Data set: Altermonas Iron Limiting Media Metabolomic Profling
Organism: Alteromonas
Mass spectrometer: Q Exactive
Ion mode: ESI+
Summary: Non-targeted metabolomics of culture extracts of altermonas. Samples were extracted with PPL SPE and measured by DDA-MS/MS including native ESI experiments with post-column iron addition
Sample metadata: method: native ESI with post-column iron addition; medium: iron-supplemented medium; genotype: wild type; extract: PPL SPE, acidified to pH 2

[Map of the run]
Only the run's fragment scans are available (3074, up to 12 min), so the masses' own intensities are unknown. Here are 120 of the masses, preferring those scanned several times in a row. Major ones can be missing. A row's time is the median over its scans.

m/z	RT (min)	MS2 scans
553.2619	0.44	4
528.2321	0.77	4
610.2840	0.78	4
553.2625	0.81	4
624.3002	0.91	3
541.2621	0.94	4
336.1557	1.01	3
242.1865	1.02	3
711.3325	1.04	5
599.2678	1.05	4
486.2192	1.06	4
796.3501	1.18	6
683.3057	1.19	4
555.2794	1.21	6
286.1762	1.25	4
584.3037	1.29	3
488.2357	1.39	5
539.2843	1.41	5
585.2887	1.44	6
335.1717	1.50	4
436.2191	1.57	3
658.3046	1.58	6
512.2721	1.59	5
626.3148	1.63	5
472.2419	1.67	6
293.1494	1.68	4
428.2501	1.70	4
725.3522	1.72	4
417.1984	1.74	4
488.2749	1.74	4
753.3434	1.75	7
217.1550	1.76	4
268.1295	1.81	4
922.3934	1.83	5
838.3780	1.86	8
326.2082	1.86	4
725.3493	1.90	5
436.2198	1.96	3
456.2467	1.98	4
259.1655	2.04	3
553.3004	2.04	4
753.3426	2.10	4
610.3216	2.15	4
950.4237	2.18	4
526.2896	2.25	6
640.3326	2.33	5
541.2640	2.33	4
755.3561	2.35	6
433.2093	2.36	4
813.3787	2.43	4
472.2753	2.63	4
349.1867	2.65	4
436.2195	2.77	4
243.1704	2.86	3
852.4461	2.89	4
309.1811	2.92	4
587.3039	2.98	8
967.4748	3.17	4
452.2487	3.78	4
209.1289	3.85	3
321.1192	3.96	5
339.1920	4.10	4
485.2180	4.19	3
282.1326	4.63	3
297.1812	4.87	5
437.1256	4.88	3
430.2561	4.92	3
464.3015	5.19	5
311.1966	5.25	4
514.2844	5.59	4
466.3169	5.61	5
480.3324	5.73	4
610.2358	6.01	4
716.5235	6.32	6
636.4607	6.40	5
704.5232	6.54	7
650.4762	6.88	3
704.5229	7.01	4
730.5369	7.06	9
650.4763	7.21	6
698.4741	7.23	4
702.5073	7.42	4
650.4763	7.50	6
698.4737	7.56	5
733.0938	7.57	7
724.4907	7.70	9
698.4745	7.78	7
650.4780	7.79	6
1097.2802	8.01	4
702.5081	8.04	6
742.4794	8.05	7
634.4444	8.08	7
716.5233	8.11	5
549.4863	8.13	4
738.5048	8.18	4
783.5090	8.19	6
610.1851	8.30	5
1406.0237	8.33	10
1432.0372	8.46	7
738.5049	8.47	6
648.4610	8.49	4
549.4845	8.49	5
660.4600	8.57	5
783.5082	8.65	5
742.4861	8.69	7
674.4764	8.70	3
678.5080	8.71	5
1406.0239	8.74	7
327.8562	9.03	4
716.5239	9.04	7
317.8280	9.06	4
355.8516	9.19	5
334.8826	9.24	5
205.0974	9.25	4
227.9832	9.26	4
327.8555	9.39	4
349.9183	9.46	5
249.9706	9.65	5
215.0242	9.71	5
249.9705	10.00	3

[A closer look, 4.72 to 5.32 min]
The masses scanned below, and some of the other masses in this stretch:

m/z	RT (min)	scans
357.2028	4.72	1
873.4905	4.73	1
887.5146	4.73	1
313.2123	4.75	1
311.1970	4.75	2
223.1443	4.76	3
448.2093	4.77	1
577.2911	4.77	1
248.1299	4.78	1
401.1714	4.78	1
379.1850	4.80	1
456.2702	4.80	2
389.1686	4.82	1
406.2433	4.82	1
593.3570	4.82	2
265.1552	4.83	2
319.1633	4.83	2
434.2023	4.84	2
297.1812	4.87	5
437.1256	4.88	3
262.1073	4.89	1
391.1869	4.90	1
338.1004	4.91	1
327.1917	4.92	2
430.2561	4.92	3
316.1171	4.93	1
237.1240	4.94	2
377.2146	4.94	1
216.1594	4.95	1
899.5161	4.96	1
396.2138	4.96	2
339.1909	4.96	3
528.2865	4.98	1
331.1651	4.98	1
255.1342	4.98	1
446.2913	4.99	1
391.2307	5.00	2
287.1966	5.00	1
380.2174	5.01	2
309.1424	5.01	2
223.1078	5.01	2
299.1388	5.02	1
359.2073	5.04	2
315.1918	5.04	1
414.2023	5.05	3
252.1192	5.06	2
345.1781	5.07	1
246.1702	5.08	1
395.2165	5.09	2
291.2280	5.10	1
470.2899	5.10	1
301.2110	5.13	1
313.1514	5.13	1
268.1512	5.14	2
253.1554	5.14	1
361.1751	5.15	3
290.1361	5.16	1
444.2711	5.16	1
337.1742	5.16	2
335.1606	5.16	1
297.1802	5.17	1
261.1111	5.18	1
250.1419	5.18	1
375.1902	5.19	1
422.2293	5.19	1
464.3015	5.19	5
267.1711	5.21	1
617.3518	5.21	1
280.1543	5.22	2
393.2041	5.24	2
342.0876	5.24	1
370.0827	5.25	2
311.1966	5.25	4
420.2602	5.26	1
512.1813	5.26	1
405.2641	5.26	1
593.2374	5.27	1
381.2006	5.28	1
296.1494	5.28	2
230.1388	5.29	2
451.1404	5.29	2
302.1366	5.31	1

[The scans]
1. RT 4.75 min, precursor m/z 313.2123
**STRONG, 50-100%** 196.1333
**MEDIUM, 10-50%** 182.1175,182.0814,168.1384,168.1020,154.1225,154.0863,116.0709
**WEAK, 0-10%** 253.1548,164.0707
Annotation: Likely formula C16H28N2O4 ([M+H]+, ion C16H29N2O4+). Estimated probability 0.90.
Peak assignments: 116.0709: C5H10NO2+; 154.0863: C8H12NO2+; 154.1225: C9H16NO+; 164.0707: C9H10NO2+; 168.1020: C9H14NO2+; 168.1384: C10H18NO+; 182.0814: C9H12NO3+; 182.1175: C10H16NO2+; 196.1333: C11H18NO2+; 253.1548: C13H21N2O3+ loss of C3H8O

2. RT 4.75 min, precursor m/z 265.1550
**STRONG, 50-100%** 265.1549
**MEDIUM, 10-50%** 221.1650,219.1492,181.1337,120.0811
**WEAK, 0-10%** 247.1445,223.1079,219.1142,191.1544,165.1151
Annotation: Composition C14H21N2O3+; not identified further. Estimated probability 0.99.
Peak assignments: 120.0811: C8H10N+; 165.1151: C10H15NO+•; 181.1337: C10H17N2O+ loss of C4H4O2; 191.1544: C12H19N2+ loss of C2H2O3; 219.1492: C13H19N2O+ loss of CH2O2; 221.1650: C13H21N2O+ loss of CO2; 223.1079: C11H15N2O3+ loss of C3H6; 247.1445: C14H19N2O2+ loss of H2O; 265.1549: C14H21N2O3+ (precursor)

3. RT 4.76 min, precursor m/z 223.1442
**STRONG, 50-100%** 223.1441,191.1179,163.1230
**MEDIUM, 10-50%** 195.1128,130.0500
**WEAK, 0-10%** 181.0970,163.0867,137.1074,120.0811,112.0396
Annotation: Composition C12H19N2O2+; not identified further. Estimated probability 0.99.
Peak assignments: 163.0867: C9H11N2O+ loss of C3H8O; 163.1230: C10H15N2+ loss of C2H4O2; 181.0970: C9H13N2O2+ loss of C3H6; 191.1179: C11H15N2O+ loss of CH4O; 195.1128: C10H15N2O2+ loss of C2H4; 223.1441: C12H19N2O2+ (precursor)

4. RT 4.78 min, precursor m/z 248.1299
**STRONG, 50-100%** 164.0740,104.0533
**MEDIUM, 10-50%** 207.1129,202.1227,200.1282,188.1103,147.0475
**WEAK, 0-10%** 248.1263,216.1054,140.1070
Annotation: Low-mass fragments fit 140.1070 C8H14NO+.

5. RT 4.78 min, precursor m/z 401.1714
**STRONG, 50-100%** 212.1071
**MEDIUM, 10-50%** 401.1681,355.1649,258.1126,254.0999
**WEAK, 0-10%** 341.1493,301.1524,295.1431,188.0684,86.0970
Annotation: Ion C21H25N2O6+; neutral C21H24N2O6, RDBE 11; structure open.
Peak assignments: 86.0970: C5H12N+; 212.1071: C14H14NO+; 258.1126: C15H16NO3+; 295.1431: C18H19N2O2+; 341.1493: C19H21N2O4+ loss of C2H4O2; 355.1649: C20H23N2O4+ loss of CH2O2; 401.1681: C21H25N2O6+ (precursor)

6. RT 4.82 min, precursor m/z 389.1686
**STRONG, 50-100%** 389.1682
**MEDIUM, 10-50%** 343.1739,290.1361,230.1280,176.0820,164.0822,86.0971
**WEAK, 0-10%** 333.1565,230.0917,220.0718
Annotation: Low-mass fragments fit 86.0971 C5H12N+. Commonly read as 86.0971 (leucine or isoleucine immonium), though other structures fit.

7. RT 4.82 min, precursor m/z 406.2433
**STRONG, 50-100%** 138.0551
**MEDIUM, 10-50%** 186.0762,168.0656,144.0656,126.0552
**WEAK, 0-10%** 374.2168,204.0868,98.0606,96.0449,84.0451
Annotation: Likely formula C19H35NO8 ([M+H]+, ion C19H36NO8+). Estimated probability 0.99.
Peak assignments: 96.0449: C5H6NO+; 98.0606: C5H8NO+; 126.0552: C6H8NO2+; 138.0551: C7H8NO2+; 144.0656: C6H10NO3+; 168.0656: C8H10NO3+; 186.0762: C8H12NO4+; 204.0868: C8H14NO5+

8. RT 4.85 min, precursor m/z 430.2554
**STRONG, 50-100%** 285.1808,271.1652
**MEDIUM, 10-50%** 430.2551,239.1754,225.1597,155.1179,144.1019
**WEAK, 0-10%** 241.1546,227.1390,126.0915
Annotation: Likely formula C20H35N3O7 ([M+H]+, ion C20H36N3O7+). Estimated probability 0.98.
Peak assignments: 126.0915: C7H12NO+; 144.1019: C7H14NO2+; 155.1179: C8H15N2O+; 225.1597: C12H21N2O2+; 227.1390: C11H19N2O3+; 239.1754: C13H23N2O2+; 241.1546: C12H21N2O3+; 271.1652: C13H23N2O4+; 285.1808: C14H25N2O4+; 430.2551: C20H36N3O7+ (precursor)

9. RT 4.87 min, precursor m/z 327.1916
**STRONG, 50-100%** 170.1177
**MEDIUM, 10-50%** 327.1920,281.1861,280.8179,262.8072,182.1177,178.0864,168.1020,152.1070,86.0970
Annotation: Likely formula C16H26N2O5 ([M+H]+, ion C16H27N2O5+). Estimated probability 0.90. Class: Carboxylic acids and derivatives.
Peak assignments: 86.0970: C5H12N+; 152.1070: C9H14NO+; 168.1020: C9H14NO2+; 170.1177: C9H16NO2+; 178.0864: C10H12NO2+; 182.1177: C10H16NO2+; 281.1861: C15H25N2O3+ loss of CH2O2; 327.1920: C16H27N2O5+ (precursor)

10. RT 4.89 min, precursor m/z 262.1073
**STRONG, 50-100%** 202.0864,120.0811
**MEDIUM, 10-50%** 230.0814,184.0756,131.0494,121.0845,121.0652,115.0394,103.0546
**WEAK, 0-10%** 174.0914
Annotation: Composition C14H16NO4+; not identified further. Estimated probability 0.96.
Peak assignments: 103.0546: C8H7+; 115.0394: C5H7O3+; 120.0811: C8H10N+; 121.0652: C8H9O+; 131.0494: C9H7O+; 174.0914: C11H12NO+ loss of C3H4O3; 184.0756: C12H10NO+ loss of C2H6O3; 202.0864: C12H12NO2+ loss of C2H4O2; 230.0814: C13H12NO3+ loss of CH4O

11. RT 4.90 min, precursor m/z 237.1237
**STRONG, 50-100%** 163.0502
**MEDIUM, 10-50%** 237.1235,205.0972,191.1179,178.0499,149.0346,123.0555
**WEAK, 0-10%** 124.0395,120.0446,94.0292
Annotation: Composition C12H17N2O3+; not identified further. Estimated probability 1.00.
Peak assignments: 94.0292: C5H4NO+; 123.0555: C6H7N2O+; 149.0346: C7H5N2O2+ loss of C5H12O; 163.0502: C8H7N2O2+ loss of C4H10O; 178.0499: C9H8NO3+ loss of C3H9N; 191.1179: C11H15N2O+ loss of CH2O2; 205.0972: C11H13N2O2+ loss of CH4O; 237.1235: C12H17N2O3+ (precursor)

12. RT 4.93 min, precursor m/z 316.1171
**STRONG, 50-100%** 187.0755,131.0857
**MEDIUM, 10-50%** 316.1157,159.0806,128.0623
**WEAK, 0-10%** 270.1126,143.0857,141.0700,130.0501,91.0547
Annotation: Composition C17H18NO5+; not identified further. Estimated probability 0.99.
Peak assignments: 91.0547: C7H7+; 128.0623: C10H8+•; 130.0501: C5H8NO3+; 131.0857: C10H11+; 141.0700: C11H9+; 143.0857: C11H11+; 159.0806: C11H11O+; 187.0755: C12H11O2+; 270.1126: C16H16NO3+ loss of CH2O2; 316.1157: C17H18NO5+ (precursor)

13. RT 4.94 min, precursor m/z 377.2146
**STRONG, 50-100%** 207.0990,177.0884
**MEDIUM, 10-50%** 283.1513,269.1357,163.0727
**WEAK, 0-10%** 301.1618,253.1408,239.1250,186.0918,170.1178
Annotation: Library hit: COCN(CO)c1nc(N(COC)COC)nc(N(COC)COC)n1; C14H28N6O6; [M+H]+.
Peak assignments: 163.0727: C6H7N6+; 177.0884: C7H9N6+; 207.0990: C8H11N6O+; 239.1250: C8H19N2O6+; 253.1408: C9H21N2O6+; 283.1513: C11H19N6O3+; 301.1618: C11H21N6O4+ loss of C3H8O2

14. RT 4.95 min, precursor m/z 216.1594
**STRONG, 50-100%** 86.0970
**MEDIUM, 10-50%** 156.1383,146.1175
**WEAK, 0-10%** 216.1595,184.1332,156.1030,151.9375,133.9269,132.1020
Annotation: Likely formula C11H21NO3 ([M+H]+, ion C11H22NO3+). Estimated probability 0.99. Class: Carboxylic acids and derivatives.
Peak assignments: 86.0970: C5H12N+; 146.1175: C7H16NO2+ loss of C4H6O; 156.1383: C9H18NO+ loss of C2H4O2; 184.1332: C10H18NO2+ loss of CH4O; 216.1595: C11H22NO3+ (precursor)

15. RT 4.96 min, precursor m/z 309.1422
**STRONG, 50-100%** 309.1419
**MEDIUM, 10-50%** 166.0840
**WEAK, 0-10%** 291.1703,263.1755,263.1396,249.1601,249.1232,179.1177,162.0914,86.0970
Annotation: Composition C13H22N2NaO5+; not identified further. Another ion of the same compound would help confirm this. Estimated probability 0.96.
Peak assignments: 86.0970: C5H12N+; 162.0914: C10H12NO+; 166.0840: C7H13NNaO2+; 179.1177: C10H15N2O+; 249.1232: C13H17N2O3+; 309.1419: C13H22N2NaO5+ (precursor)

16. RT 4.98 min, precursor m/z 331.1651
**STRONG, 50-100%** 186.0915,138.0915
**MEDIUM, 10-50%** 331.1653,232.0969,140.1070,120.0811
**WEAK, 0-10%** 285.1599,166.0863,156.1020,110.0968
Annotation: Composition C18H23N2O4+; not identified further. Estimated probability 1.00.
Peak assignments: 110.0968: C7H12N+; 120.0811: C8H10N+; 138.0915: C8H12NO+; 140.1070: C8H14NO+; 166.0863: C9H12NO2+; 186.0915: C12H12NO+; 232.0969: C13H14NO3+ loss of C5H9NO; 285.1599: C17H21N2O2+ loss of CH2O2; 331.1653: C18H23N2O4+ (precursor)

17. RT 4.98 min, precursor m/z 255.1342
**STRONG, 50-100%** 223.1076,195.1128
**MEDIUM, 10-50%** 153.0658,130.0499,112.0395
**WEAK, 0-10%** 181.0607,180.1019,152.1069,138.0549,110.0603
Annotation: Ion formula probably C12H19N2O4+. Estimated probability 0.51.
Peak assignments: 110.0603: C6H8NO+; 112.0395: C5H6NO2+; 130.0499: C5H8NO3+; 138.0549: C7H8NO2+; 152.1069: C9H14NO+; 153.0658: C7H9N2O2+; 180.1019: C10H14NO2+ loss of C2H5NO2; 181.0607: C8H9N2O3+ loss of C4H10O; 195.1128: C10H15N2O2+ loss of C2H4O2; 223.1076: C11H15N2O3+ loss of CH4O

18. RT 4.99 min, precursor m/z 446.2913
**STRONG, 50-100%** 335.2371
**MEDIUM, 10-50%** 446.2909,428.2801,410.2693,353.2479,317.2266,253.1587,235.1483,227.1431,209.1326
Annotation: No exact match. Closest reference: glycocholic acid, CC(CCC(=O)NCC(=O)O)C1CCC2C3C(O)CC4CC(O)CCC4(C)C3CC(O)C12C ([M+H-H2O]+ 448.3057), shifted by -2.0157 (-H2). That gives C26H40NO5+. The link is tentative.
Peak assignments: 209.1326: C16H17+; 227.1431: C16H19O+; 235.1483: C18H19+; 317.2266: C24H29+; 335.2371: C24H31O+; 353.2479: C24H33O2+ loss of C2H7NO3; 410.2693: C26H36NO3+ loss of 2 H2O; 428.2801: C26H38NO4+ loss of H2O; 446.2909: C26H40NO5+ (precursor)

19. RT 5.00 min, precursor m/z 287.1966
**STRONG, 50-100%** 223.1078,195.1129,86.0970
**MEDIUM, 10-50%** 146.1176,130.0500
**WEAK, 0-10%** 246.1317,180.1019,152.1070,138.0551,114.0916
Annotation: Likely formula C14H26N2O4 ([M+H]+, ion C14H27N2O4+). Estimated probability 0.96. Class: Carboxylic acids and derivatives.
Peak assignments: 86.0970: C5H12N+; 114.0916: C6H12NO+; 130.0500: C5H8NO3+; 138.0551: C7H8NO2+; 146.1176: C7H16NO2+; 152.1070: C9H14NO+

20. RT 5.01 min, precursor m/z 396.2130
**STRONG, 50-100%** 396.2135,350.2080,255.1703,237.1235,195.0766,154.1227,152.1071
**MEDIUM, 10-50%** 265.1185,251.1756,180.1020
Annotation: Likely formula C19H29N3O6 ([M+H]+, ion C19H30N3O6+). Estimated probability 0.90.
Peak assignments: 152.1071: C9H14NO+; 154.1227: C9H16NO+; 180.1020: C10H14NO2+; 195.0766: C9H11N2O3+; 237.1235: C12H17N2O3+; 251.1756: C14H23N2O2+; 255.1703: C13H23N2O3+; 265.1185: C13H17N2O4+; 350.2080: C18H28N3O4+ loss of CH2O2; 396.2135: C19H30N3O6+ (precursor)

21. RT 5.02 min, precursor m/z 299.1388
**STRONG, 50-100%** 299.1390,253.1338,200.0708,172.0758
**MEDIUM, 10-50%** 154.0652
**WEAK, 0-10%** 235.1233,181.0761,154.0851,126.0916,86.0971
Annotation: Likely formula C17H18N2O3 ([M+H]+, ion C17H19N2O3+). Estimated probability 1.00.
Peak assignments: 154.0652: C11H8N+; 172.0758: C11H10NO+; 200.0708: C12H10NO2+ loss of C5H9NO; 235.1233: C16H15N2+ loss of CH2O2 + H2O; 253.1338: C16H17N2O+ loss of CH2O2; 299.1390: C17H19N2O3+ (precursor)
Ranked candidates for C17H18N2O3 [M+H]+: CC(C)C(NC(=O)c1cccc(-c2ccccc2)n1)C(=O)O (in silico) 13%; other 87%

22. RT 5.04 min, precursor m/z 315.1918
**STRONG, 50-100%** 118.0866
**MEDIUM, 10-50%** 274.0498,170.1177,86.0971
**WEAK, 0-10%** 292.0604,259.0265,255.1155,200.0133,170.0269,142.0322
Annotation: Likely formula C15H26N2O5 ([M+H]+, ion C15H27N2O5+). Estimated probability 0.92.
Peak assignments: 86.0971: C5H12N+; 118.0866: C5H12NO2+; 170.1177: C9H16NO2+

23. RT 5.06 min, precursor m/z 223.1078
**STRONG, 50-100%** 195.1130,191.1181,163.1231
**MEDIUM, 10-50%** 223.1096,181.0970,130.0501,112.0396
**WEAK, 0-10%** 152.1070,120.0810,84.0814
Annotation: Ion formula probably C11H15N2O3+. Estimated probability 0.66.
Peak assignments: 84.0814: C5H10N+; 112.0396: C5H6NO2+; 120.0810: C8H10N+; 130.0501: C5H8NO3+ loss of C6H7N; 152.1070: C9H14NO+ loss of C2HNO2; 181.0970: C9H13N2O2+ loss of C2H2O; 195.1130: C10H15N2O2+ loss of CO; 223.1096: C11H15N2O3+ (precursor)

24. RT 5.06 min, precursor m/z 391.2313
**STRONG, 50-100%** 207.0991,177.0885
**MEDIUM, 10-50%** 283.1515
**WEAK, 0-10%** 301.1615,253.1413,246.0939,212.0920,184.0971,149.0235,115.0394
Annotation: Hexa(methoxymethyl)melamine, C15H30N6O6, [M+H]+, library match (level 2). SMILES COCN(COC)c1nc(N(COC)COC)nc(N(COC)COC)n1.
Peak assignments: 177.0885: C7H9N6+; 207.0991: C8H11N6O+; 301.1615: C11H21N6O4+ loss of C4H10O2

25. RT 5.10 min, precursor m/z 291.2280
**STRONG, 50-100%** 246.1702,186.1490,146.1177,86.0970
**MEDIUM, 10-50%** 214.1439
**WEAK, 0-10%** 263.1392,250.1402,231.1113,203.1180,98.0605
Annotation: Ion formula probably C14H31N2O4+. Estimated probability 0.61. Class: Carboxylic acids and derivatives.
Peak assignments: 86.0970: C5H12N+; 146.1177: C7H16NO2+; 186.1490: C10H20NO2+; 214.1439: C11H20NO3+; 246.1702: C12H24NO4+ loss of C2H7N

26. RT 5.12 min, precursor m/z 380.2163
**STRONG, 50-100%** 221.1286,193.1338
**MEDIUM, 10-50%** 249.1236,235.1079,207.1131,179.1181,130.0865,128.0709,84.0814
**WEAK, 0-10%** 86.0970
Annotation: Composition C19H30N3O5+; not identified further. Estimated probability 0.94.
Peak assignments: 84.0814: C5H10N+; 86.0970: C5H12N+; 128.0709: C6H10NO2+; 130.0865: C6H12NO2+; 179.1181: C10H15N2O+; 193.1338: C11H17N2O+; 207.1131: C11H15N2O2+; 221.1286: C12H17N2O2+; 235.1079: C12H15N2O3+; 249.1236: C13H17N2O3+

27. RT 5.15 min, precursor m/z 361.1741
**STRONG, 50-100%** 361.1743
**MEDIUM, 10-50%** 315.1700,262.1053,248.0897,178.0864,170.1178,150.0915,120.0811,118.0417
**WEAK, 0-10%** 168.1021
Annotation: Likely formula C19H24N2O5 ([M+H]+, ion C19H25N2O5+). This scan alone may not settle the call. Estimated probability 0.70.
Peak assignments: 118.0417: C8H6O+•; 120.0811: C8H10N+; 150.0915: C9H12NO+; 168.1021: C9H14NO2+; 170.1178: C9H16NO2+; 178.0864: C10H12NO2+; 315.1700: C18H23N2O3+ loss of CH2O2; 361.1743: C19H25N2O5+ (precursor)

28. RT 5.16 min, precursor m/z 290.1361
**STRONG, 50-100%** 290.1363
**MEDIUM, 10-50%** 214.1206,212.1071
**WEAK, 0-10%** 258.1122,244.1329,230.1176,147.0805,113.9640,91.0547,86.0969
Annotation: Ion formula probably C14H21NNaO4+. Estimated probability 0.59.
Peak assignments: 86.0969: C5H12N+; 91.0547: C7H7+; 147.0805: C10H11O+; 212.1071: C14H14NO+; 214.1206: C12H17NNaO+ loss of C2H4O3; 230.1176: C14H16NO2+; 290.1363: C14H21NNaO4+ (precursor)

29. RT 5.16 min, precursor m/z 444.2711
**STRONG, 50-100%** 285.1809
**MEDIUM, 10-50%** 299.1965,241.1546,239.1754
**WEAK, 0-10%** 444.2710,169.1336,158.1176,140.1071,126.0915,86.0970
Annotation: Likely formula C21H37N3O7 ([M+H]+, ion C21H38N3O7+). Estimated probability 0.87. Class: Carboxylic acids and derivatives.
Peak assignments: 86.0970: C5H12N+; 126.0915: C7H12NO+; 140.1071: C8H14NO+; 158.1176: C8H16NO2+; 169.1336: C9H17N2O+; 239.1754: C13H23N2O2+; 241.1546: C12H21N2O3+; 285.1809: C14H25N2O4+; 299.1965: C15H27N2O4+; 444.2710: C21H38N3O7+ (precursor)

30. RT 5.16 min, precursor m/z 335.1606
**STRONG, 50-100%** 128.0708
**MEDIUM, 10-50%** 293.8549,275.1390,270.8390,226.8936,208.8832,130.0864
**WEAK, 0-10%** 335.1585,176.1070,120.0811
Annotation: Likely formula C17H22N2O5 ([M+H]+, ion C17H23N2O5+). Estimated probability 0.84. Class: Carboxylic acids and derivatives.
Peak assignments: 120.0811: C8H10N+; 128.0708: C6H10NO2+; 130.0864: C6H12NO2+; 275.1390: C15H19N2O3+ loss of C2H4O2; 335.1585: C17H23N2O5+ (precursor)

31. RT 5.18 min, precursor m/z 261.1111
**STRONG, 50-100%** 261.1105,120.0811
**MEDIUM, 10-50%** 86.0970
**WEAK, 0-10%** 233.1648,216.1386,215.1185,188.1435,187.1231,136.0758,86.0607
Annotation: Low-mass fragments fit 136.0758 C8H10NO+, 120.0811 C8H10N+, 86.0970 C5H12N+, 86.0607 C4H8NO+. Commonly read as 120.0811 (phenylalanine immonium), 86.0970 (leucine or isoleucine immonium), though other structures fit.

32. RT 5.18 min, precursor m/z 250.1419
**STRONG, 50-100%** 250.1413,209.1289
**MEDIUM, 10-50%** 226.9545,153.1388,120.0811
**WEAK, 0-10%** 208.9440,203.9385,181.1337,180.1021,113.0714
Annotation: Ion formula probably C12H21NNaO3+. Another ion of the same compound would help confirm this. Some main peaks are unassigned, so the spectrum may be mixed.

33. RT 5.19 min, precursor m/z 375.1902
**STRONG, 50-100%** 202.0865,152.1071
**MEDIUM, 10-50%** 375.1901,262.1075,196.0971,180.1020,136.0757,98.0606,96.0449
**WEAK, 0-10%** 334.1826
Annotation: Composition C20H27N2O5+; not identified further. Estimated probability 0.94.
Peak assignments: 96.0449: C5H6NO+; 98.0606: C5H8NO+; 136.0757: C8H10NO+; 152.1071: C9H14NO+; 180.1020: C10H14NO2+; 196.0971: C10H14NO3+; 202.0865: C12H12NO2+; 262.1075: C14H16NO4+; 375.1901: C20H27N2O5+ (precursor)

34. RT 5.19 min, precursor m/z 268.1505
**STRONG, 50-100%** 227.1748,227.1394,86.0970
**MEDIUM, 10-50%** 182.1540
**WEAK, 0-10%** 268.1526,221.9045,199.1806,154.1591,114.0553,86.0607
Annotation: Low-mass fragments fit 154.1591 C10H20N+, 114.0553 C5H8NO2+, 86.0607 C4H8NO+.

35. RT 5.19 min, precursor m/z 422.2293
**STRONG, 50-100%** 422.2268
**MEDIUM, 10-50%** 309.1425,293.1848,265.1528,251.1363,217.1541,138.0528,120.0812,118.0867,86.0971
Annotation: Low-mass fragments fit 120.0812 C8H10N+, 118.0867 C5H12NO2+, 86.0971 C5H12N+. Commonly read as 120.0812 (phenylalanine immonium), 86.0971 (leucine or isoleucine immonium), though other structures fit.

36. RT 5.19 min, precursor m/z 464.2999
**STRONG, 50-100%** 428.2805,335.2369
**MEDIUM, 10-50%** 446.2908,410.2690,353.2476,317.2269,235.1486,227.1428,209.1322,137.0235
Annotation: Likely formula C26H41NO6 ([M+H]+, ion C26H42NO6+). Estimated probability 0.94.
Peak assignments: 137.0235: C7H5O3+; 209.1322: C16H17+; 227.1428: C16H19O+; 235.1486: C18H19+; 317.2269: C24H29+; 335.2369: C24H31O+; 353.2476: C24H33O2+; 410.2690: C26H36NO3+ loss of 3 H2O; 428.2805: C26H38NO4+ loss of 2 H2O; 446.2908: C26H40NO5+ loss of H2O
Ranked candidates for C26H41NO6 [M+H]+: 7-oxo-glycodeoxycholate, CC(CCC(=O)NCC(=O)O)C1CCC2C3C(=O)CC4CC(O)CCC4(C)C3CC(O)C12C 50%; other 50%

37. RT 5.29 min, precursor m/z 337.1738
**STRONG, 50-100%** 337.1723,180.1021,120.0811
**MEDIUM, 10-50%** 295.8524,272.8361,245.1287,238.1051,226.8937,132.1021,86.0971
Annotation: Likely formula C15H26N2O5 ([M+Na]+, ion C15H26N2NaO5+). This scan alone may not settle the call. Estimated probability 0.93.
Peak assignments: 86.0971: C5H12N+; 120.0811: C8H10N+; 132.1021: C6H14NO2+; 180.1021: C10H14NO2+; 238.1051: C10H17NNaO4+ loss of C5H9NO; 245.1287: C14H17N2O2+; 337.1723: C15H26N2NaO5+ (precursor)

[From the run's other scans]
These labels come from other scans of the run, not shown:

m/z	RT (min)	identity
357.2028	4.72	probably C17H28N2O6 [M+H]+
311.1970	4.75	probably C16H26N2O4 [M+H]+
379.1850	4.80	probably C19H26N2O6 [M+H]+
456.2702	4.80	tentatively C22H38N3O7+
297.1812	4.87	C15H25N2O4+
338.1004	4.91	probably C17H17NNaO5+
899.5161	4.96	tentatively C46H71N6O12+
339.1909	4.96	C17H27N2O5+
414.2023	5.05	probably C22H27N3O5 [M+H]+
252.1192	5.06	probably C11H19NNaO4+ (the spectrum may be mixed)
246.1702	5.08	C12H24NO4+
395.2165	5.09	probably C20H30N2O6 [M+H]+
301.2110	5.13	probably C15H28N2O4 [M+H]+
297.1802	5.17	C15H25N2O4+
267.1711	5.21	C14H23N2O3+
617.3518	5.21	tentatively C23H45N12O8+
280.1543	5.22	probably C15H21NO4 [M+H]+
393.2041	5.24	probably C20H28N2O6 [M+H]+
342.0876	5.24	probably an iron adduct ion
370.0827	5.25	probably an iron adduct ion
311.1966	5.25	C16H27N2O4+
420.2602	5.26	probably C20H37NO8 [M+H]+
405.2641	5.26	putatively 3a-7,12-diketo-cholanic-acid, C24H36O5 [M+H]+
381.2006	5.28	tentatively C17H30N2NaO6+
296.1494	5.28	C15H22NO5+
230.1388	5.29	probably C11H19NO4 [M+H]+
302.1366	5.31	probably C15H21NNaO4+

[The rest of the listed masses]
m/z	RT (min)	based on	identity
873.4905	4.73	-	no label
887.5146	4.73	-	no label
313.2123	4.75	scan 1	probably C16H28N2O4 [M+H]+
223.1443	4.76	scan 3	C12H19N2O2+
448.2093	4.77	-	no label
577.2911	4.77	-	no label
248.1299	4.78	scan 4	no label
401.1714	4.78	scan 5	C21H25N2O6+
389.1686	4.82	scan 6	no label
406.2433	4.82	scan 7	probably C19H35NO8 [M+H]+
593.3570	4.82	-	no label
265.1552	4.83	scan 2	C14H21N2O3+
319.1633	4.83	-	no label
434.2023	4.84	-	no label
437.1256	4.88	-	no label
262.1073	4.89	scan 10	C14H16NO4+
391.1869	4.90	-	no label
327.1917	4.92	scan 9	probably C16H26N2O5 [M+H]+
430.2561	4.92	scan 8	probably C20H35N3O7 [M+H]+
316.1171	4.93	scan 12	C17H18NO5+
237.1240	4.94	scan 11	C12H17N2O3+
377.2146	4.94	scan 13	putatively COCN(CO)c1nc(N(COC)COC)nc(N(COC)COC)n1, C14H28N6O6 [M+H]+, usually a lab contaminant
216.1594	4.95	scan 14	probably C11H21NO3 [M+H]+
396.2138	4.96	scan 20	probably C19H29N3O6 [M+H]+
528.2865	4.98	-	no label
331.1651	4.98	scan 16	C18H23N2O4+
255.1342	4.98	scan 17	tentatively C12H19N2O4+
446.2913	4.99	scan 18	C26H40NO5+
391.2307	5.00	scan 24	putatively Hexa(methoxymethyl)melamine, C15H30N6O6 [M+H]+, usually a lab contaminant
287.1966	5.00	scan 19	probably C14H26N2O4 [M+H]+
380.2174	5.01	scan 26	C19H30N3O5+
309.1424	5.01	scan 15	probably C13H22N2NaO5+
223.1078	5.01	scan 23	tentatively C11H15N2O3+
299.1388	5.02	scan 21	probably C17H18N2O3 [M+H]+
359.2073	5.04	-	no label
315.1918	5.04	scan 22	probably C15H26N2O5 [M+H]+
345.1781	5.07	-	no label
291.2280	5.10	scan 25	tentatively C14H31N2O4+
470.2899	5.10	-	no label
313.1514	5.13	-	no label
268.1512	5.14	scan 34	no label
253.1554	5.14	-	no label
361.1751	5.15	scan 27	probably C19H24N2O5 [M+H]+
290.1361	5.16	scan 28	tentatively C14H21NNaO4+
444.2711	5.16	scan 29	probably C21H37N3O7 [M+H]+
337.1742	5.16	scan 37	probably C15H26N2O5 [M+Na]+
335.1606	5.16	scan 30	probably C17H22N2O5 [M+H]+
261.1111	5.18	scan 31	no label
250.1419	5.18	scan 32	tentatively C12H21NNaO3+ (the spectrum may be mixed)
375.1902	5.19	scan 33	C20H27N2O5+
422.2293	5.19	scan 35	no label
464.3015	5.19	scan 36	probably C26H41NO6 [M+H]+
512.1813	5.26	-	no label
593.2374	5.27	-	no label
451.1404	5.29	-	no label